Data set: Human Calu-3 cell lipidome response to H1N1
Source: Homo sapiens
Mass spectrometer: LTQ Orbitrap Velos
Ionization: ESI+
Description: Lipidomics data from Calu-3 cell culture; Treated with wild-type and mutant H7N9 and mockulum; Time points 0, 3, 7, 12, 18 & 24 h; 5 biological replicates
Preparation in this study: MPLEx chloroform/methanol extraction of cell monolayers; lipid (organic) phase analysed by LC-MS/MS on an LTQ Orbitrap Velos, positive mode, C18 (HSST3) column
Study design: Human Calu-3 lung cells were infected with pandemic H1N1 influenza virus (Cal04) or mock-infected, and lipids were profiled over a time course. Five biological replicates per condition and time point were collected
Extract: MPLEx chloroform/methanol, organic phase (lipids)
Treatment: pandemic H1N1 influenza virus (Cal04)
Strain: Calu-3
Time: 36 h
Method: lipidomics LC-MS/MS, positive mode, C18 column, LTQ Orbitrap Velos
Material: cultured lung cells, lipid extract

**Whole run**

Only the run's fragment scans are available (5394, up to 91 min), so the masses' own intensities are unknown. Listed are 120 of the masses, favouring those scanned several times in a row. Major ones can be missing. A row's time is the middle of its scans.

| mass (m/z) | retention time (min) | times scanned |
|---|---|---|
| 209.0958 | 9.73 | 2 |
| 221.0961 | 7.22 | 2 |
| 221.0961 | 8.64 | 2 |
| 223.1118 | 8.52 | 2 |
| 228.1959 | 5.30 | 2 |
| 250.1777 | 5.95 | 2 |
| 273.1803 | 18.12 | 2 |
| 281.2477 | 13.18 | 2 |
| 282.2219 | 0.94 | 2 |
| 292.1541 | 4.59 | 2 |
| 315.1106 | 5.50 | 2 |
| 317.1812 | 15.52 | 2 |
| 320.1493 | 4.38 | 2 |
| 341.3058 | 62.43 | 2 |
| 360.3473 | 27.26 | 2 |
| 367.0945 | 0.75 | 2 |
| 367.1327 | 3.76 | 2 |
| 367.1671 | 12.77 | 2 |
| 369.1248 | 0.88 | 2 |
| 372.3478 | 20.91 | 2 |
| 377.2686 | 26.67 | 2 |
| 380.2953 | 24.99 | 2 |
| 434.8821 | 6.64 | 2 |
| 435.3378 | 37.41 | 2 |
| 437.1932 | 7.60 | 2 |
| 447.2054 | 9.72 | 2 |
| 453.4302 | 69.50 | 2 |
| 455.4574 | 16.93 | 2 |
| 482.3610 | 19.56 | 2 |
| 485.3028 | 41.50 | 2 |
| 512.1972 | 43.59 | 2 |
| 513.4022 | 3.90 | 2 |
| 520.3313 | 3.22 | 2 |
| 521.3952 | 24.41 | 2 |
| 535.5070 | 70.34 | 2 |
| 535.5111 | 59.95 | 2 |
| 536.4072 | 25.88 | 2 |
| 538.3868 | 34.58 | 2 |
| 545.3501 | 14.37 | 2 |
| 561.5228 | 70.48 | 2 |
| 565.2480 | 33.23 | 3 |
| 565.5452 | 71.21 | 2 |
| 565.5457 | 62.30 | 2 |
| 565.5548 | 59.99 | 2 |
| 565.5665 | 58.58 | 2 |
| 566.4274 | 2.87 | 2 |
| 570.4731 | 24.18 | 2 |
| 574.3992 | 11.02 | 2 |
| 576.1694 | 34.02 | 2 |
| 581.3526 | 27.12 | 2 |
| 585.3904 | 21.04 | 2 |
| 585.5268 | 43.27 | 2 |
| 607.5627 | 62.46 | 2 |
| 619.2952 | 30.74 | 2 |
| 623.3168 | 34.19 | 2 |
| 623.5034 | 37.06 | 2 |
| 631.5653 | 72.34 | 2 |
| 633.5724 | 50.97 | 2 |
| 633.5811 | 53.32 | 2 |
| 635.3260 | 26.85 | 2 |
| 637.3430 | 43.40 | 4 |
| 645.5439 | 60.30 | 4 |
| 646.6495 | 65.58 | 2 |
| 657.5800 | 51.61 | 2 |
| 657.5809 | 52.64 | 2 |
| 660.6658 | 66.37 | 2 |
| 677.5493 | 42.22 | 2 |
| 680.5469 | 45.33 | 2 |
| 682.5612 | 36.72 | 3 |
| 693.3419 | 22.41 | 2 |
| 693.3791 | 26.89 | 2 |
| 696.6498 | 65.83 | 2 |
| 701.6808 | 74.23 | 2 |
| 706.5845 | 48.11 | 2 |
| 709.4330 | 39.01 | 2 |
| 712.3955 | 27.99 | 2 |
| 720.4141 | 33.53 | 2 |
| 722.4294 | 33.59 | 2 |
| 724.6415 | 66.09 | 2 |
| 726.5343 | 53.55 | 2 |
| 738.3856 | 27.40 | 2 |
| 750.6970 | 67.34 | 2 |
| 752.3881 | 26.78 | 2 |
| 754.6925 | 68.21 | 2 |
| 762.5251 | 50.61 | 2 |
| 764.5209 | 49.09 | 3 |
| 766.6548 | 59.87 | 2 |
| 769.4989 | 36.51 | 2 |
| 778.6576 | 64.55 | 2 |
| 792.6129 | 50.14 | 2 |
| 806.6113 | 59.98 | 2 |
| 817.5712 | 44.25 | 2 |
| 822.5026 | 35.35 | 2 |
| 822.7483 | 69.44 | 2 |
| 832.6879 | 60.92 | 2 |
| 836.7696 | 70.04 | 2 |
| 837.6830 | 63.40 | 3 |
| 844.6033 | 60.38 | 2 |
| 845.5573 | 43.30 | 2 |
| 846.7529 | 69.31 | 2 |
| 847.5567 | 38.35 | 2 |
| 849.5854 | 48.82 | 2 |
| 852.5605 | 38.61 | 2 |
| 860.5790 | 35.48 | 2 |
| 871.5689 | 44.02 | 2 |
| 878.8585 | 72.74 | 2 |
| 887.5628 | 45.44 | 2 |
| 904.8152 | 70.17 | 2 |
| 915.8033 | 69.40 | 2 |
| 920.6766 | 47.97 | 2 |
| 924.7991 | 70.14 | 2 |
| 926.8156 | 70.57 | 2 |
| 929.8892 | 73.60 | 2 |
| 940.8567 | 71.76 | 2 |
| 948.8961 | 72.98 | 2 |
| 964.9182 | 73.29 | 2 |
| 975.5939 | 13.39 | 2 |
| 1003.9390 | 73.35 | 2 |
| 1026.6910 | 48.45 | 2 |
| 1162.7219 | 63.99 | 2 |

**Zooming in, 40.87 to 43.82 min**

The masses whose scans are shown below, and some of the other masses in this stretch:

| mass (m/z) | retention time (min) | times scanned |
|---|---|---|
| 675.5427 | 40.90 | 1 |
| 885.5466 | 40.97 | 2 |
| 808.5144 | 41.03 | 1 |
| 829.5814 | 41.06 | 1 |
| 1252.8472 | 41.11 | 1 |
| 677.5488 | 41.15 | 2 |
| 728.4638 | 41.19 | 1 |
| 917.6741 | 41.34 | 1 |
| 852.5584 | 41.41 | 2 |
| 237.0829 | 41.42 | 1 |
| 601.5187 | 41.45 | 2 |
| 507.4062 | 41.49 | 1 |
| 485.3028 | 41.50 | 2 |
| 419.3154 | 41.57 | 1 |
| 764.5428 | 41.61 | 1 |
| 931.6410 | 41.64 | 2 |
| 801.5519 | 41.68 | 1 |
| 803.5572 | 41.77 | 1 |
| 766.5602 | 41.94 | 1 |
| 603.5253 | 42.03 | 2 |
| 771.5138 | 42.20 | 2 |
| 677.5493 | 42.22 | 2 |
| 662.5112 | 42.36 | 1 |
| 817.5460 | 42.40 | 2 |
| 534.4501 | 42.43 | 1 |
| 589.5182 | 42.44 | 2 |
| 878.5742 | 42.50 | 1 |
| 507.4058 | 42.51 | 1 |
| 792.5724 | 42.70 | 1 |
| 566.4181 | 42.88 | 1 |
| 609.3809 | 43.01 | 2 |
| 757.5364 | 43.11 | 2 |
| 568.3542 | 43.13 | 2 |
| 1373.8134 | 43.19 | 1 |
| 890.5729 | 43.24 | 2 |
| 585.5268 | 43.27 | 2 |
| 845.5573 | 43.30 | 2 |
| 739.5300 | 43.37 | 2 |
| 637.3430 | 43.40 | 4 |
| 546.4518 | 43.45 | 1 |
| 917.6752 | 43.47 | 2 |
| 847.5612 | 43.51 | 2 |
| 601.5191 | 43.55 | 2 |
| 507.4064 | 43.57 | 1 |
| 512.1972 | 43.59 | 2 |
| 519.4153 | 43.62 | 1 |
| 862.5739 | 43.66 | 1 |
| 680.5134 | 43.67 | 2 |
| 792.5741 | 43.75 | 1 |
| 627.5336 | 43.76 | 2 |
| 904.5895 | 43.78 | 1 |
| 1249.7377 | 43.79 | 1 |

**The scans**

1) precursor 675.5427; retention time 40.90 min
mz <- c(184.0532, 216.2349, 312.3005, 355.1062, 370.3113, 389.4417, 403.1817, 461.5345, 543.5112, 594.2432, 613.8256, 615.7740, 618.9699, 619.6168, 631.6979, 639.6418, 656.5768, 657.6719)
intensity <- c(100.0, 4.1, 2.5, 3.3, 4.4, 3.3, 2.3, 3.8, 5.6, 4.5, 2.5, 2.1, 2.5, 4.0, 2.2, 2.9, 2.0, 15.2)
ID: Tentative composition C37H76N2O6P+. A better scan would help confirm this.

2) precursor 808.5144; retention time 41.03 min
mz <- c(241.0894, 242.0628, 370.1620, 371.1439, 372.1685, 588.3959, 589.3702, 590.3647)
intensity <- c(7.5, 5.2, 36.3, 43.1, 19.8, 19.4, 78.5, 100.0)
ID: Tentative composition C48H69N3NaO6+. The selected precursor is its M+2 isotope peak.

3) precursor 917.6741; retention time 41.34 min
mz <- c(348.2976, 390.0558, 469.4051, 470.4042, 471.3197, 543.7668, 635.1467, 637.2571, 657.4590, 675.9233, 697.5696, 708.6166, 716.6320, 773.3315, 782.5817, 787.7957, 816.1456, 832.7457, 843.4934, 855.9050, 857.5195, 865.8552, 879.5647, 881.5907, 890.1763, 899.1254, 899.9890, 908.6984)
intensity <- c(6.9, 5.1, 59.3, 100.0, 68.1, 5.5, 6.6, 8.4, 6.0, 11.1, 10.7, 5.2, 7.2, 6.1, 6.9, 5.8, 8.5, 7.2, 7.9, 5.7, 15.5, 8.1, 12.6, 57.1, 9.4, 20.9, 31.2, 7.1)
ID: Tentative composition C53H94N2O8P+.
Peaks:
  657.4590 = C35H66N2O7P+
  469.4051 = C32H53O2+

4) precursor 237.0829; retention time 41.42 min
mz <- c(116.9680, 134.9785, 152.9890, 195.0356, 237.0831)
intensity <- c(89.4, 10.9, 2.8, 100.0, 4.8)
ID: Likely inorganic or metal-containing ion.

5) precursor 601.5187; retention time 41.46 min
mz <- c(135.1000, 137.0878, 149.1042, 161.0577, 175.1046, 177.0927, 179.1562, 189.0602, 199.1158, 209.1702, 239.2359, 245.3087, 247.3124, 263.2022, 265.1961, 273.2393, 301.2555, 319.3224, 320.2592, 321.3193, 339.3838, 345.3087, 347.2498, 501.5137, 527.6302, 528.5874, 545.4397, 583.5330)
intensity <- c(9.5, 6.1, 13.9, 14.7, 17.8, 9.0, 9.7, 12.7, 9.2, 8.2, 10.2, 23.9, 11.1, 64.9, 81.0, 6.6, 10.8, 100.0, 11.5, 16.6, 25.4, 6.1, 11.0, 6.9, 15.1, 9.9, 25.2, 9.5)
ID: Tentative composition C39H69O4+. A better scan would help confirm this.

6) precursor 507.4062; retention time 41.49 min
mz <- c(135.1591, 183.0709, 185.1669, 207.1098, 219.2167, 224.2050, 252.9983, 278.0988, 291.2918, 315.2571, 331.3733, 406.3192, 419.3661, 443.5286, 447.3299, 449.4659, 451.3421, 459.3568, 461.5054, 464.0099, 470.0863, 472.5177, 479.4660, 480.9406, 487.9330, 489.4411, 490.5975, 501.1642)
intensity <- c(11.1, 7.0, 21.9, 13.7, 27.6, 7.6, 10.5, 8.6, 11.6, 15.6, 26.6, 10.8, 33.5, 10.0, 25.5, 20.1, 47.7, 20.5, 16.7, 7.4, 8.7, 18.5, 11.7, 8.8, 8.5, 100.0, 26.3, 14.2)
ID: Mass differences fit C4H8 to 451.3421, C6H8O6 to 331.3733.

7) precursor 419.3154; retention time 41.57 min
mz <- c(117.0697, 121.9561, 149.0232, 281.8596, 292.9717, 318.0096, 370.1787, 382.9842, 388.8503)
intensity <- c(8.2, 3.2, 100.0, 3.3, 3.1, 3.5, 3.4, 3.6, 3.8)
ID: Likely formula C26H42O4 ([M+H]+, ion C26H43O4+).
Peaks:
  149.0232 = C8H5O3+
  117.0697 = C9H9+
Possible structures for C26H42O4 [M+H]+ (probability):
  Diisononyl phthalate, CC(C)CCCCCCOC(=O)c1ccccc1C(=O)OCCCCCCC(C)C (0.23)
  Octyl decyl phthalate, CCCCCCCCCCOC(=O)c1ccccc1C(=O)OCCCCCCCC (0.06)
  2-O-(5-methylhexyl) 1-O-undecyl benzene-1,2-dicarboxylate, CCCCCCCCCCCOC(=O)c1ccccc1C(=O)OCCCCC(C)C (0.04)
  2-O-butan-2-yl 1-O-tetradecyl benzene-1,2-dicarboxylate, CCCCCCCCCCCCCCOC(=O)c1ccccc1C(=O)OC(C)CC (0.04)
  1-O-dodecyl 2-O-(4-methylpentyl) benzene-1,2-dicarboxylate, CCCCCCCCCCCCOC(=O)c1ccccc1C(=O)OCCCC(C)C (0.04)
  something else (0.59)

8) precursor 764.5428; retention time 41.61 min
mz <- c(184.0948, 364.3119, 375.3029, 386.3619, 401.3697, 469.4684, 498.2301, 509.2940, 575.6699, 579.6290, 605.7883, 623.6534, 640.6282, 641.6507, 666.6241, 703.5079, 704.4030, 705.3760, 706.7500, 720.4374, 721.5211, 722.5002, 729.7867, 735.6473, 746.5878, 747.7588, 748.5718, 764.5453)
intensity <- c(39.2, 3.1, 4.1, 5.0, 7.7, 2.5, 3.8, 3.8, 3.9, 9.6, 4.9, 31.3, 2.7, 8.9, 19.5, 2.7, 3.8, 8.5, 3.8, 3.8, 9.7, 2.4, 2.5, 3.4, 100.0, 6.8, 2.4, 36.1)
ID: Tentative composition C40H79NO10P+. A better scan would help confirm this. Much of the strong signal is not assigned to this ion.

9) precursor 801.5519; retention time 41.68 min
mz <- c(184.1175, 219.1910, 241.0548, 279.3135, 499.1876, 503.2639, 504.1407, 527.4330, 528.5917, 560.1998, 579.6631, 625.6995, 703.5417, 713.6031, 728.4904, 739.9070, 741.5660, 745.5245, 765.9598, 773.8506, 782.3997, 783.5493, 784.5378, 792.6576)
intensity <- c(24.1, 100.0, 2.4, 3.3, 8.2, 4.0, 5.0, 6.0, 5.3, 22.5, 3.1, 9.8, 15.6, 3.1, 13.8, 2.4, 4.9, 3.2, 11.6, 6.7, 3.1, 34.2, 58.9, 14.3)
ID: Tentative composition C48H73N4O6+. Another ion of the same compound would help confirm this. Much of the strong signal is not assigned to this ion.

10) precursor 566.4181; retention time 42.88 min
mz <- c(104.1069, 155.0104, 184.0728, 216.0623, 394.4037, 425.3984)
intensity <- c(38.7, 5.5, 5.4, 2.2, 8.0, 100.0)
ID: The ion is C29H61NO7P+. Likely class: Glycerophospholipids.
Peaks:
  425.3984 = C27H53O3+
  394.4037 = C26H52NO+
  184.0728 = C5H15NO4P+
  155.0104 = C3H8O5P+
  104.1069 = C5H14NO+

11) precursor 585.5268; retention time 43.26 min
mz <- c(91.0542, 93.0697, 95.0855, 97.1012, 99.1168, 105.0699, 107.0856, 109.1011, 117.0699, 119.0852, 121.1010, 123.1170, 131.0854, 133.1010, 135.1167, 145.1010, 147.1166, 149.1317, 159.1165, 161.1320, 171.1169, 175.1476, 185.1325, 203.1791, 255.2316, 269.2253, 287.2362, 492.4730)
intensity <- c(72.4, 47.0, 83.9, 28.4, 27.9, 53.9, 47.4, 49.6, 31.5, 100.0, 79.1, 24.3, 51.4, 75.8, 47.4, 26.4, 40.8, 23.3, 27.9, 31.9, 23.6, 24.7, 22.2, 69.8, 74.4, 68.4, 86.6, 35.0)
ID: Likely formula C39H68O3 ([M+H]+, ion C39H69O3+).
Peaks:
  287.2362 = C20H31O+
  269.2253 = C20H29+
  255.2316 = C16H31O2+
  203.1791 = C15H23+
  185.1325 = C14H17+
  175.1476 = C13H19+
  171.1169 = C13H15+
  161.1320 = C12H17+
  159.1165 = C12H15+
  149.1317 = C11H17+
  147.1166 = C11H15+
  145.1010 = C11H13+
  135.1167 = C10H15+
  133.1010 = C10H13+
  131.0854 = C10H11+
  123.1170 = C9H15+
  121.1010 = C9H13+
  119.0852 = C9H11+
  117.0699 = C9H9+
  109.1011 = C8H13+
  107.0856 = C8H11+
  105.0699 = C8H9+
  99.1168 = C7H15+
  97.1012 = C7H13+
  95.0855 = C7H11+
  93.0697 = C7H9+
  91.0542 = C7H7+
Possible structures for C39H68O3 [M+H]+ (probability):
  nonadecanoyl (5Z,8Z,11Z,14Z)-icosa-5,8,11,14-tetraenoate, CCCCCC=CCC=CCC=CCC=CCCCC(=O)OC(=O)CCCCCCCCCCCCCCCCCC (0.23)
  CCCCCC=CCC=CCC=CCC=CCCCC(=O)OCC(=O)CCCCCCCCCCCCCCCCC (in silico) (0.03)
  something else (0.74)

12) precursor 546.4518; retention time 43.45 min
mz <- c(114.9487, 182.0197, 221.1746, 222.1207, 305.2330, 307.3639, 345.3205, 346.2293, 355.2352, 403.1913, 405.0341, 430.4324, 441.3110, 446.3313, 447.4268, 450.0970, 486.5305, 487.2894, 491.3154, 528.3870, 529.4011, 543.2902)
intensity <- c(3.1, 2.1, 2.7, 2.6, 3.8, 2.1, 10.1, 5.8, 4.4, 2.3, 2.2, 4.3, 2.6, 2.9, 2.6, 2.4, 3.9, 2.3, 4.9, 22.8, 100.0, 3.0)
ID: Tentative composition C34H60NO4+. A better scan would help confirm this. Much of the strong signal is not assigned to this ion.

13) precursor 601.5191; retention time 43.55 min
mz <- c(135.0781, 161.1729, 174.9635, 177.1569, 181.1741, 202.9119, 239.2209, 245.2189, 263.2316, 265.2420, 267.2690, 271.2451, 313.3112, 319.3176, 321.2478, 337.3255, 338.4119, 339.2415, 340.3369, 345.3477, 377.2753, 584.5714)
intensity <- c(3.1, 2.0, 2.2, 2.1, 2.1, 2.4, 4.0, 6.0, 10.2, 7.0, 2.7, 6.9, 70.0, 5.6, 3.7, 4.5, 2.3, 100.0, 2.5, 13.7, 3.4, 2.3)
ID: Tentative composition C39H69O4+. Much of the strong signal is not assigned to this ion.

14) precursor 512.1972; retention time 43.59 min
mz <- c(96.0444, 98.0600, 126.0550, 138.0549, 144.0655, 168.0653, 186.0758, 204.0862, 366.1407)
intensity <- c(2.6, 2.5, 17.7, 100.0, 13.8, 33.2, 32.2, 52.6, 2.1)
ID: Tentatively globo-H, CC(=O)NC1C(O)OC(CO)C(O)C1OC1OC(CO)C(O)C(O)C1OC1OC(C)C(O)C(O)C1O or a related isomer (C20H35NO15, [M+H-H2O]+).
Peaks:
  204.0862 = C8H14NO5+
  186.0758 = C8H12NO4+
  168.0653 = C8H10NO3+
  144.0655 = C6H10NO3+
  138.0549 = C7H8NO2+
  126.0550 = C6H8NO2+
Possible structures for C20H35NO15 [M+H-H2O]+ (probability):
  globo-H, CC(=O)NC1C(O)OC(CO)C(O)C1OC1OC(CO)C(O)C(O)C1OC1OC(C)C(O)C(O)C1O (0.31)
  Glycan Le-X Trisaccharide, CC(=O)NC1C(O)OC(CO)C(OC2OC(CO)C(O)C(O)C2O)C1OC1OC(C)C(O)C(O)C1O (0.08)
  Glycan Le-A Trisaccharide, CC(=O)NC1C(O)OC(CO)C(OC2OC(C)C(O)C(O)C2O)C1OC1OC(CO)C(O)C(O)C1O (0.06)
  something else (0.55)

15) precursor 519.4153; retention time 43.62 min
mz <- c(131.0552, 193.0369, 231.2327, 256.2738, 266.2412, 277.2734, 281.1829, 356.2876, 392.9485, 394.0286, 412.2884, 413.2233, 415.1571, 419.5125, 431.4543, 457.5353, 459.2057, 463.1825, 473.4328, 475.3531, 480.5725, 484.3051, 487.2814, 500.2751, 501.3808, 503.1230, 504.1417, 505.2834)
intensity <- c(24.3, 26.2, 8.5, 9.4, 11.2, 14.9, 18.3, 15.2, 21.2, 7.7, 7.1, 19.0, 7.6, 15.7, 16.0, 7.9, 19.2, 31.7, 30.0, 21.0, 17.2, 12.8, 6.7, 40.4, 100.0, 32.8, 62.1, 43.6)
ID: Tentative composition C31H55N2O4+. A better scan would help confirm this.

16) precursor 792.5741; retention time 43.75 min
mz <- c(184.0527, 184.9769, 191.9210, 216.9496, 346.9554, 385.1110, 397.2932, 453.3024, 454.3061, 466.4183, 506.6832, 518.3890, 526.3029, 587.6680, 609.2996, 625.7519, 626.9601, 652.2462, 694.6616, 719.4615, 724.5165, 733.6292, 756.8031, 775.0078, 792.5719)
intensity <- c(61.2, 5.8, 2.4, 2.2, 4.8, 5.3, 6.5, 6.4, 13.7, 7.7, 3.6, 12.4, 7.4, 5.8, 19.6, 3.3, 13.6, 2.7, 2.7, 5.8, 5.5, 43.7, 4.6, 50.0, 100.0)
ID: Tentative composition C42H83NO10P+.

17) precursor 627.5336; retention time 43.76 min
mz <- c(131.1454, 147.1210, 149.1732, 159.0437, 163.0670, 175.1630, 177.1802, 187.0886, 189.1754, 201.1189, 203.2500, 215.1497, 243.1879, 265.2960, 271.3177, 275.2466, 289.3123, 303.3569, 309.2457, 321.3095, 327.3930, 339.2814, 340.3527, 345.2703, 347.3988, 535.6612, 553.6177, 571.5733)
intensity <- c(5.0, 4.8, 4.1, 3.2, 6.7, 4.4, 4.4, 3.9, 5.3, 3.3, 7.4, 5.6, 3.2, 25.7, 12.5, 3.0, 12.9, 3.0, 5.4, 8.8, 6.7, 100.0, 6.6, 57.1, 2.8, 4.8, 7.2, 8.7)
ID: The ion is C41H71O4+. A better scan would help confirm this. Much of the strong signal is not assigned to this ion.

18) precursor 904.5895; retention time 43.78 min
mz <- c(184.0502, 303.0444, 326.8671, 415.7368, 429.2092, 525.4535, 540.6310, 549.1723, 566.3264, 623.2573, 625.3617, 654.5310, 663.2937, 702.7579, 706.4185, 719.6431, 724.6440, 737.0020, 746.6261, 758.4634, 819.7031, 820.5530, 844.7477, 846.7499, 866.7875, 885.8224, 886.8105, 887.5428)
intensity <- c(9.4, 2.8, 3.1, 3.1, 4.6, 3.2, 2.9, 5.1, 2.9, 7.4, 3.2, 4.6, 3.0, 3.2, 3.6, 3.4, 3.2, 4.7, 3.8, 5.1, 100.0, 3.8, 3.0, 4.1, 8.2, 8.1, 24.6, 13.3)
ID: Tentative composition C47H87NO13P+. Much of the strong signal is not assigned to this ion.

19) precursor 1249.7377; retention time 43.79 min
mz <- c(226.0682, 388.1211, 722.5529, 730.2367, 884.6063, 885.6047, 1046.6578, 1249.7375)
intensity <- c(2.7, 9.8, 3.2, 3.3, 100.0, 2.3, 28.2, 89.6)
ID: Tentatively CCCCCCCCCCCCCC=CC(O)C(COC1OC(CO)C(OC2OC(CO)C(OC3OC(CO)C(O)C(O)C3NC(C)=O)C(OC3OC(CO)C(O)C(O)C3O)C2O)C(O)C1O)NC(=O)CCCCCCCCCCCCCCC or a related isomer (C60H110N2O23, [M+Na]+). Likely class: Sphingolipids.
Peaks:
  1249.7375 = precursor
  1046.6578 = C52H97NNaO18+
  388.1211 = C14H23NNaO10+

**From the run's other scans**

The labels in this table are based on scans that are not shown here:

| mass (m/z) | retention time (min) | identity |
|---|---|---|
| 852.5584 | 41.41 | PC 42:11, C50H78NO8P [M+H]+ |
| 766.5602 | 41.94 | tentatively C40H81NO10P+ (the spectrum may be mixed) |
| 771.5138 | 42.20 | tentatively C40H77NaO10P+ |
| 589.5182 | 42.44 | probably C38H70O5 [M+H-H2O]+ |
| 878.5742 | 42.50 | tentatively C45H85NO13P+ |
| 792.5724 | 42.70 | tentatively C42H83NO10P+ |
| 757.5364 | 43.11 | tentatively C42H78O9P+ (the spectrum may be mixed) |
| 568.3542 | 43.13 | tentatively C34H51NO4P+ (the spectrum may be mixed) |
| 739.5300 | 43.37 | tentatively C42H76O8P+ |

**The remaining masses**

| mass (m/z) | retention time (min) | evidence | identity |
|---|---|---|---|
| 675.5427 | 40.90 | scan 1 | tentatively C37H76N2O6P+ |
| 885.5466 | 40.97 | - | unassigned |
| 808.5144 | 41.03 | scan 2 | perhaps an isotope peak of C48H69N3NaO6+ |
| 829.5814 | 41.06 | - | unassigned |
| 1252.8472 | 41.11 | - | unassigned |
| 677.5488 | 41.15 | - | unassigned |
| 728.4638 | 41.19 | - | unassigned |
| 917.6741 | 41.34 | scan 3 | tentatively C53H94N2O8P+ |
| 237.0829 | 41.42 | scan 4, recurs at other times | probably an inorganic or metal-containing ion (perhaps background, or a peak's tail) |
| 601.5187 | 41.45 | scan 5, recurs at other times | tentatively C39H69O4+ (perhaps background, or a peak's tail) |
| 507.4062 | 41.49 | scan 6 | unassigned |
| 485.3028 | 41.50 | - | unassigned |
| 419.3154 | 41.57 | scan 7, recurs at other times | probably C26H42O4 [M+H]+ (perhaps background, or a peak's tail) |
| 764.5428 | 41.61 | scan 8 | tentatively C40H79NO10P+ (the spectrum may be mixed) |
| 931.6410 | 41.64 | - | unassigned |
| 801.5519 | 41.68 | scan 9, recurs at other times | tentatively C48H73N4O6+ (the spectrum may be mixed) (perhaps background, or a peak's tail) |
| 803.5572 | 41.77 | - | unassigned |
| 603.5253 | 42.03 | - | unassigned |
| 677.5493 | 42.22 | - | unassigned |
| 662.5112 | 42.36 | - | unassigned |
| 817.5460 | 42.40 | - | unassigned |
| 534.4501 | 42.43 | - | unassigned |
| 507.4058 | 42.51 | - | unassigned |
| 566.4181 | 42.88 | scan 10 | C29H61NO7P+ |
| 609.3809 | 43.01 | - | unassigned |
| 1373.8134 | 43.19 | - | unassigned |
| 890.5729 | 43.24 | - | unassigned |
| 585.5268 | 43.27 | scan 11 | probably C39H68O3 [M+H]+ |
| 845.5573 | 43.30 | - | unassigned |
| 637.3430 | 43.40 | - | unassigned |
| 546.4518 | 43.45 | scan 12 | tentatively C34H60NO4+ (the spectrum may be mixed) |
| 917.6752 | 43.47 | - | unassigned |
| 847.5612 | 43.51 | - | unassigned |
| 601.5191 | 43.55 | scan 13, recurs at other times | tentatively C39H69O4+ (the spectrum may be mixed) (perhaps background, or a peak's tail) |
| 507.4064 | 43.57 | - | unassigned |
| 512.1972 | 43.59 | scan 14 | tentatively globo-H or an isomer, C20H35NO15 [M+H-H2O]+ |
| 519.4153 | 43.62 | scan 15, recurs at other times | tentatively C31H55N2O4+ (perhaps background, or a peak's tail) |
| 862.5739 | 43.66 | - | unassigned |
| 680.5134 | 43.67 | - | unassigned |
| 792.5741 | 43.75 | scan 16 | tentatively C42H83NO10P+ |
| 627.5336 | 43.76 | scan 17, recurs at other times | probably C41H71O4+ (the spectrum may be mixed) (perhaps background, or a peak's tail) |
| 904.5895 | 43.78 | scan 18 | tentatively C47H87NO13P+ (the spectrum may be mixed) |
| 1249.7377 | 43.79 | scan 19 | tentatively CCCCCCCCCCCCCC=CC(O)C(COC1OC(CO)C(OC2OC(CO)C(OC3OC(CO)C(O)C(O)C3NC(C)=O)C(OC3OC(CO)C(O)C(O)C3O)C2O)C(O)C1O)NC(=O)CCCCCCCCCCCCCCC or an isomer, C60H110N2O23 [M+Na]+ |